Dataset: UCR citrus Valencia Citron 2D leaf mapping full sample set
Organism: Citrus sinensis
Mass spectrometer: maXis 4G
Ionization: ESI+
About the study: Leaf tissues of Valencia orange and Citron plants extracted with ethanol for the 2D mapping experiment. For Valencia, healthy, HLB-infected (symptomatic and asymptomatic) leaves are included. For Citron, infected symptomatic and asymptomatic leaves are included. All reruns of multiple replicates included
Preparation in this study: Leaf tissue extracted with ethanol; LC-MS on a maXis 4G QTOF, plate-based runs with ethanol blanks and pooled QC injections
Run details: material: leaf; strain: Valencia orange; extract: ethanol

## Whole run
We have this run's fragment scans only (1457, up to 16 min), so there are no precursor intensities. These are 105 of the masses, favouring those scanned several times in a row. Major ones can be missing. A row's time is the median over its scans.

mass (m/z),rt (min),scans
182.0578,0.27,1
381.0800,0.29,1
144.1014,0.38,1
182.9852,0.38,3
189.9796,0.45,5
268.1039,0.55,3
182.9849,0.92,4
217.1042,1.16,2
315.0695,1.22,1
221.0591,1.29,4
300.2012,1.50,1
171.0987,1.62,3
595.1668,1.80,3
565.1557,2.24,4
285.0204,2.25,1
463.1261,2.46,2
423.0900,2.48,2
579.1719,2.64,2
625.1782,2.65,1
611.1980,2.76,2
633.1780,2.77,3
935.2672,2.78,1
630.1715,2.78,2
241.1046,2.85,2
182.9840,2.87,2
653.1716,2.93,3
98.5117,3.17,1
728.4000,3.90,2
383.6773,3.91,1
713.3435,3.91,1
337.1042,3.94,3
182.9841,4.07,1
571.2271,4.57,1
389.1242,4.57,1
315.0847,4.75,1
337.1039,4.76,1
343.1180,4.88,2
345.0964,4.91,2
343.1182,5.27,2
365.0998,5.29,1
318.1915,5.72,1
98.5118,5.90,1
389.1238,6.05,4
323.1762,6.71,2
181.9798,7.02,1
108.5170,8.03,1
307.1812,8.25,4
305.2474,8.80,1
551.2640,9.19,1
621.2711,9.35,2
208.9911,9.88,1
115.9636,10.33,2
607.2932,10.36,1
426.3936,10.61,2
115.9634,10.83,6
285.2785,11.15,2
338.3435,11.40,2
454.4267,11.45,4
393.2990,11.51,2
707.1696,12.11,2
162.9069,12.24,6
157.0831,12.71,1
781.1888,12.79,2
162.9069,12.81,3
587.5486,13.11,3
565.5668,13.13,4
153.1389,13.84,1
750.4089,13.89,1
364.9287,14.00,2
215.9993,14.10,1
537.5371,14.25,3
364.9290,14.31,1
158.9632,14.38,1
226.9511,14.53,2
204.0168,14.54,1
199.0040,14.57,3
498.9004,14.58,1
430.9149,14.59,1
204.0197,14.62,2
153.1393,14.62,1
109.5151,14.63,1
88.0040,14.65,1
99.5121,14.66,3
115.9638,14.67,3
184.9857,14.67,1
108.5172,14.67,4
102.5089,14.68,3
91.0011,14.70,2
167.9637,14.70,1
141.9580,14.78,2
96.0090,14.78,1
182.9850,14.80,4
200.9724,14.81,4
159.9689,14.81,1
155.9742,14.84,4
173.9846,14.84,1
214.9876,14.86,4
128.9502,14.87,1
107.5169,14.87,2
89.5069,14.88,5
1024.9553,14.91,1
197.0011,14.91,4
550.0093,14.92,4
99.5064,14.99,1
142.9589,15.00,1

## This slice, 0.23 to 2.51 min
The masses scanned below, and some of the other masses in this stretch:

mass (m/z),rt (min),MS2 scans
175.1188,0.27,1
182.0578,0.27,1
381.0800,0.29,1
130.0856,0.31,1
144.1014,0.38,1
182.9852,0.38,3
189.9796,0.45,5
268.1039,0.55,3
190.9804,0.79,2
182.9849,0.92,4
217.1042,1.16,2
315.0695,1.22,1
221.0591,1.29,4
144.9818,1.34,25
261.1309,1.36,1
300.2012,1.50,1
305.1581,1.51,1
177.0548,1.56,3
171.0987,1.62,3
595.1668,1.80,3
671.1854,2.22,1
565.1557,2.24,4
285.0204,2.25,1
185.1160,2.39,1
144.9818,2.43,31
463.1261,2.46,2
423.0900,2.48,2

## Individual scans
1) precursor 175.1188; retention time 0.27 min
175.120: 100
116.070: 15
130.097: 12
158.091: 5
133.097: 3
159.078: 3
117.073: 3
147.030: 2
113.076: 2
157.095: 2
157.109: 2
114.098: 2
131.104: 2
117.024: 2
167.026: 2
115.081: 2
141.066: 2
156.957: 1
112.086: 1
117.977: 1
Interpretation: Likely Arginine, NC(N)=NCCCC(N)C(=O)O (C6H14N4O2, [M+H]+). This scan alone may not settle the call. (p = 0.82).
Fragment ions:
  m/z 175.120 C6H15N4O2+ (precursor)
  m/z 158.091 C6H12N3O2+ (loss of NH3)
  m/z 157.109 C6H13N4O+ (loss of H2O)
  m/z 133.097 C5H13N2O2+ (loss of CH2N2)
  m/z 130.097 C5H12N3O+ (loss of CH3NO)
  m/z 116.070 C5H10NO2+ (piece *CCCC(N)C(=O)O)
  m/z 112.086 C5H10N3+ (loss of CH5NO2)
Possible structures for C6H14N4O2 [M+H]+ (probability):
  Arginine, NC(N)=NCCCC(N)C(=O)O, p=0.82
  none of these, p=0.18

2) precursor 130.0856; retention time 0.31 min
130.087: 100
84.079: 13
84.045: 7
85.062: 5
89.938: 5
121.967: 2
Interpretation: Ion formula C6H12NO2+; adduct and structure open. This scan alone may not settle the call.

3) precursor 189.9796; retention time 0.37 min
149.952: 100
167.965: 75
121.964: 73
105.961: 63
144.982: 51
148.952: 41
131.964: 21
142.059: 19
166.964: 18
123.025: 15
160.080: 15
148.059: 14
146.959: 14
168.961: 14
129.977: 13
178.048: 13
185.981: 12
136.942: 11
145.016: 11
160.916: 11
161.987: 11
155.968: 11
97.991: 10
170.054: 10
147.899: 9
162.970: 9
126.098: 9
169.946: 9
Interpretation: Likely inorganic or metal-containing ion. (p = 0.80)

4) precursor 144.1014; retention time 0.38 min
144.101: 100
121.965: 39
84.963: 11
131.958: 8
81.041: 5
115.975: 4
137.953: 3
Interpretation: Ion formula C7H14NO2+; adduct and structure open.

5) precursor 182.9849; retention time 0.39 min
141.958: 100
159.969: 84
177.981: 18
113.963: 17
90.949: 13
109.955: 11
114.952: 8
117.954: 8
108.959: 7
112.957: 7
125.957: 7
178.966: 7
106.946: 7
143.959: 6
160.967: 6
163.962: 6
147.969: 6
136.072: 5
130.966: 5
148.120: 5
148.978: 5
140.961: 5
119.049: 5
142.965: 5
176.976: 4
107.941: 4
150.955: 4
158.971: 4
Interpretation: Likely inorganic or metal-containing ion. This scan alone may not settle the call. (p = 0.78)

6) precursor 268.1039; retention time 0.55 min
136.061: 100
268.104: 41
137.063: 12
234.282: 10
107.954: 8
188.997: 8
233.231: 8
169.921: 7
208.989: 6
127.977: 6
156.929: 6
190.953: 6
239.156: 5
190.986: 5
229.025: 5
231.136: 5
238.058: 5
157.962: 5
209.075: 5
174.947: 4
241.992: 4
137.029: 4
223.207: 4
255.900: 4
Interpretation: C10H14N5O4+; most likely C10H13N5O4 as [M+H]+. No structure assigned. (p = 0.71).
Fragment ions:
  m/z 268.104 C10H14N5O4+ (precursor)
  m/z 238.058 C8H8N5O4+ (loss of C2H6)
  m/z 136.061 C5H6N5+
Possible structures for C10H13N5O4 [M+H]+ (probability):
  Adenosine, Nc1ncnc2c1ncn2C1OC(CO)C(O)C1O, p=0.20
  2-(hydroxymethyl)-5-(2-imino-1H-purin-9-yl)oxolane-3,4-diol, N=c1nc2c(c[nH]1)ncn2C1OC(CO)C(O)C1O, p=0.03
  none of these, p=0.77

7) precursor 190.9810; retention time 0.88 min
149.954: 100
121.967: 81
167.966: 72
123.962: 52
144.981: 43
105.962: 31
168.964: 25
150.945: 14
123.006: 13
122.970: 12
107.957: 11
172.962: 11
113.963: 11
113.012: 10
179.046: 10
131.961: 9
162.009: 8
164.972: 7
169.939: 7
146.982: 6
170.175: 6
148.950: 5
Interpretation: Likely inorganic or metal-containing ion. (p = 0.80)

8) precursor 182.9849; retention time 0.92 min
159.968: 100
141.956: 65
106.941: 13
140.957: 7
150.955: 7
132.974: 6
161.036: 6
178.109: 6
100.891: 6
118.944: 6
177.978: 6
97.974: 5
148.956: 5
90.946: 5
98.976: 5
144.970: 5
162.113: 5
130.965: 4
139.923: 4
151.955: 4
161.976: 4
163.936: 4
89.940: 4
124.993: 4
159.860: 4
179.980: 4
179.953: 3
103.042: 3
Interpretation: Likely inorganic or metal-containing ion. This scan alone may not settle the call. (p = 0.78)

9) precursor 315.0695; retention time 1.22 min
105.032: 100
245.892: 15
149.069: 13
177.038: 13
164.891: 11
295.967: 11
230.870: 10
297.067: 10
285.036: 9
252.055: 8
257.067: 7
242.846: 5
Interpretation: Ion formula C13H15O9+; adduct and structure open. This scan alone may not settle the call. Some main peaks are unassigned, so the spectrum may be mixed.

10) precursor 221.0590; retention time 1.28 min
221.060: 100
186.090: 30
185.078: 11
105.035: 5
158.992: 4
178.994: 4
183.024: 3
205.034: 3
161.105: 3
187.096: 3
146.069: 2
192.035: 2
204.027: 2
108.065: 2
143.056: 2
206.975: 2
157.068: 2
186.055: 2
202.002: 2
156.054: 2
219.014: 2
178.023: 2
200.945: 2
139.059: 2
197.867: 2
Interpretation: Ion formula C10H10ClN4+; adduct and structure open. This scan alone may not settle the call.

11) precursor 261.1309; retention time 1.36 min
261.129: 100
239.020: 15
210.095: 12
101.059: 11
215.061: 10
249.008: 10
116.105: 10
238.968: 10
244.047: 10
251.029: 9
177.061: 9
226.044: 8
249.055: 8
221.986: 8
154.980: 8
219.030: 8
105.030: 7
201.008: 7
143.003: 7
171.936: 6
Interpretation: Ion formula C10H22NaO6+; adduct and structure open. Another ion of the same compound would help confirm this.

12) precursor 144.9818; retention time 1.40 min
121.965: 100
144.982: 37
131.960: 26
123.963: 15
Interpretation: Likely inorganic or metal-containing ion. (p = 0.80)

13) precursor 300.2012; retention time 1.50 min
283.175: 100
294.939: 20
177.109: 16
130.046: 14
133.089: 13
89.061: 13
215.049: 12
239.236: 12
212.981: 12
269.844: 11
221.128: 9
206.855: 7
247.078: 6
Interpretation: Tentative composition C12H30NO7+. Another ion of the same compound would help confirm this. (p = 0.80).
Fragment ions:
  m/z 283.175 C12H27O7+ (loss of NH3)
  m/z 89.061 C4H9O2+

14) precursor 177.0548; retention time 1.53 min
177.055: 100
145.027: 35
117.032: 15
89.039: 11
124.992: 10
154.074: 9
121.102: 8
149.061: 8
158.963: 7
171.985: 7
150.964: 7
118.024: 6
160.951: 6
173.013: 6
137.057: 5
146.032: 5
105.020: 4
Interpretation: C10H9O3+; most likely C10H8O3 as [M+H]+. No structure assigned.

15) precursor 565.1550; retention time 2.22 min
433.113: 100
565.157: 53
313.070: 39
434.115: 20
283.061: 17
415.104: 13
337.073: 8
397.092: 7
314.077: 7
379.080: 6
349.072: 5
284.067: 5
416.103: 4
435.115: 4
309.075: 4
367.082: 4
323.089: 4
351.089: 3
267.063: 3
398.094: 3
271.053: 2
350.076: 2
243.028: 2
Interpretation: C26H29O14+; most likely C26H28O14 as [M+H]+. No structure assigned. (p = 0.99).
Fragment ions:
  m/z 565.157 C26H29O14+ (precursor)
  m/z 433.113 C21H21O10+
  m/z 397.092 C21H17O8+
  m/z 337.073 C12H17O11+
  m/z 313.070 C17H13O6+
  m/z 283.061 C16H11O5+
Possible structures for C26H28O14 [M+H]+ (probability):
  Isovitexin 2''-O-arabinoside, O=c1cc(-c2ccc(O)cc2)oc2cc(O)c(C3OC(CO)C(O)C(O)C3OC3OCC(O)C(O)C3O)c(O)c12, p=0.10
  O=c1cc(-c2ccc(O)cc2)oc2c(C3OC(CO)C(O)C(O)C3OC3OCC(O)C(O)C3O)c(O)cc(O)c12, p=0.06
  O=c1cc(-c2ccc(O)cc2)oc2c(C3OC(CO)C(O)C(O)C3OC3OC(CO)C(O)C3O)c(O)cc(O)c12, p=0.04
  none of these, p=0.80

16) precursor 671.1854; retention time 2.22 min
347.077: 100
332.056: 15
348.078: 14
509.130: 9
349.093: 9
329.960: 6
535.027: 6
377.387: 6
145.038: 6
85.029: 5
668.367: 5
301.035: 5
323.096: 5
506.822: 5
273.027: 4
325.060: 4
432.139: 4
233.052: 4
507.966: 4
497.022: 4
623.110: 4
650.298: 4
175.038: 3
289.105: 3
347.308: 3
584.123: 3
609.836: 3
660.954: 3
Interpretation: C29H35O18+; most likely C29H34O18 as [M+H]+. No structure assigned. (p = 0.90).
Fragment ions:
  m/z 509.130 C23H25O13+
  m/z 349.093 C17H17O8+
  m/z 347.077 C17H15O8+
  m/z 323.096 C12H19O10+
  m/z 301.035 C15H9O7+
  m/z 85.029 C4H5O2+
Possible structures for C29H34O18 [M+H]+ (probability):
  COc1cc(-c2oc3cc(O)c(OC)c(O)c3c(=O)c2OC2OC(COC3OC(CO)C(O)C(O)C3O)C(O)C(O)C2O)ccc1O, p=0.08
  Limocitrin 3-O-sophoroside, COc1cc(-c2oc3c(OC)c(O)cc(O)c3c(=O)c2OC2OC(CO)C(O)C(O)C2OC2OC(CO)C(O)C(O)C2O)ccc1O, p=0.03
  COc1cc(-c2oc3c(OC)c(O)cc(O)c3c(=O)c2OC2OC(COC3OC(CO)C(O)C(O)C3O)C(O)C(O)C2O)ccc1O (in silico), p=0.03
  none of these, p=0.86

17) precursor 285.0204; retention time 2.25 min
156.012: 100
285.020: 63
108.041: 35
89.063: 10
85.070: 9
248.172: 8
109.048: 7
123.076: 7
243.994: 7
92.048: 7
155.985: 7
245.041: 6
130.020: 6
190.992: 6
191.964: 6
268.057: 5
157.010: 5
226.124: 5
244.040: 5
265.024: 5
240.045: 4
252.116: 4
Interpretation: Ion formula C10H10ClN4O2S+; adduct and structure open.

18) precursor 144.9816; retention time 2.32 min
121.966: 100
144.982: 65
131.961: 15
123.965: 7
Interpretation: Likely inorganic or metal-containing ion. (p = 0.80)

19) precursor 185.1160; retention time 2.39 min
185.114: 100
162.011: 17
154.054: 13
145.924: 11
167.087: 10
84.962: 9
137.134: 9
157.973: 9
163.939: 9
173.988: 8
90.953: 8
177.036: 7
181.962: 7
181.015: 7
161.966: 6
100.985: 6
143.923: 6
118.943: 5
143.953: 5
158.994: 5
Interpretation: Tentative composition C6H13N6O+. Another ion of the same compound would help confirm this.

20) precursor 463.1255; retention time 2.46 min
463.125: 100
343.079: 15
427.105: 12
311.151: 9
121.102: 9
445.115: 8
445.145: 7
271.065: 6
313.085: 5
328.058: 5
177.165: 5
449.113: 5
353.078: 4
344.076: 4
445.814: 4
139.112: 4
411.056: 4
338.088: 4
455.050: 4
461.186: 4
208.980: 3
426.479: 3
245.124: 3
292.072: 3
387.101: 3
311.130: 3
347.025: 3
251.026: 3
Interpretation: Ion formula C22H23O11+; adduct and structure open. This scan alone may not settle the call.

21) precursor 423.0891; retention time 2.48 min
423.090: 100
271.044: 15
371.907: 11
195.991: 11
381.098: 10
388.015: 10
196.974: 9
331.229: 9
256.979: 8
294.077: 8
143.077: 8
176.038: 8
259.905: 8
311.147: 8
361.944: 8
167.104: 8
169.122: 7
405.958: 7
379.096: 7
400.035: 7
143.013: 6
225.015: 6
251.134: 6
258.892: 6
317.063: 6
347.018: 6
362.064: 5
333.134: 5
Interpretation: Tentative composition C17H20NaO11+. This scan alone may not settle the call.

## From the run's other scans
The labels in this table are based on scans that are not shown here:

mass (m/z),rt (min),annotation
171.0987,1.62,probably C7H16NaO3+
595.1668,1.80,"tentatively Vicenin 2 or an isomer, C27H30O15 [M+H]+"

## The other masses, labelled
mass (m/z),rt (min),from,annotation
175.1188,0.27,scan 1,"likely Arginine, C6H14N4O2 [M+H]+"
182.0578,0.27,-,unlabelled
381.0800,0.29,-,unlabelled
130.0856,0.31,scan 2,probably C6H12NO2+
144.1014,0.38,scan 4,probably C7H14NO2+
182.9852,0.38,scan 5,probably an inorganic or metal-containing ion
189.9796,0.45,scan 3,probably an inorganic or metal-containing ion
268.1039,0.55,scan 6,probably C10H13N5O4 [M+H]+
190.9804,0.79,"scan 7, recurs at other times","probably an inorganic or metal-containing ion (perhaps background, or a peak's tail)"
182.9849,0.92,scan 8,probably an inorganic or metal-containing ion
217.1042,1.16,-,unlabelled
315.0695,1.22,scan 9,probably C13H15O9+ (the spectrum may be mixed)
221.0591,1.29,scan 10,probably C10H10ClN4+
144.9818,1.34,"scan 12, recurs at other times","probably an inorganic or metal-containing ion (perhaps background, or a peak's tail)"
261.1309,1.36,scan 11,probably C10H22NaO6+
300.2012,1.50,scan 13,tentatively C12H30NO7+
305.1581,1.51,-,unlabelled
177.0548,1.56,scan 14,probably C10H8O3 [M+H]+
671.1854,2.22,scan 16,probably C29H34O18 [M+H]+
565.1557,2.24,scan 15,probably C26H28O14 [M+H]+
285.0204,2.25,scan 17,probably C10H10ClN4O2S+
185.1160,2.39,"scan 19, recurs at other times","tentatively C6H13N6O+ (perhaps background, or a peak's tail)"
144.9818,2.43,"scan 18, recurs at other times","probably an inorganic or metal-containing ion (perhaps background, or a peak's tail)"
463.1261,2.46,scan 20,probably C22H23O11+
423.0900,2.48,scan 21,tentatively C17H20NaO11+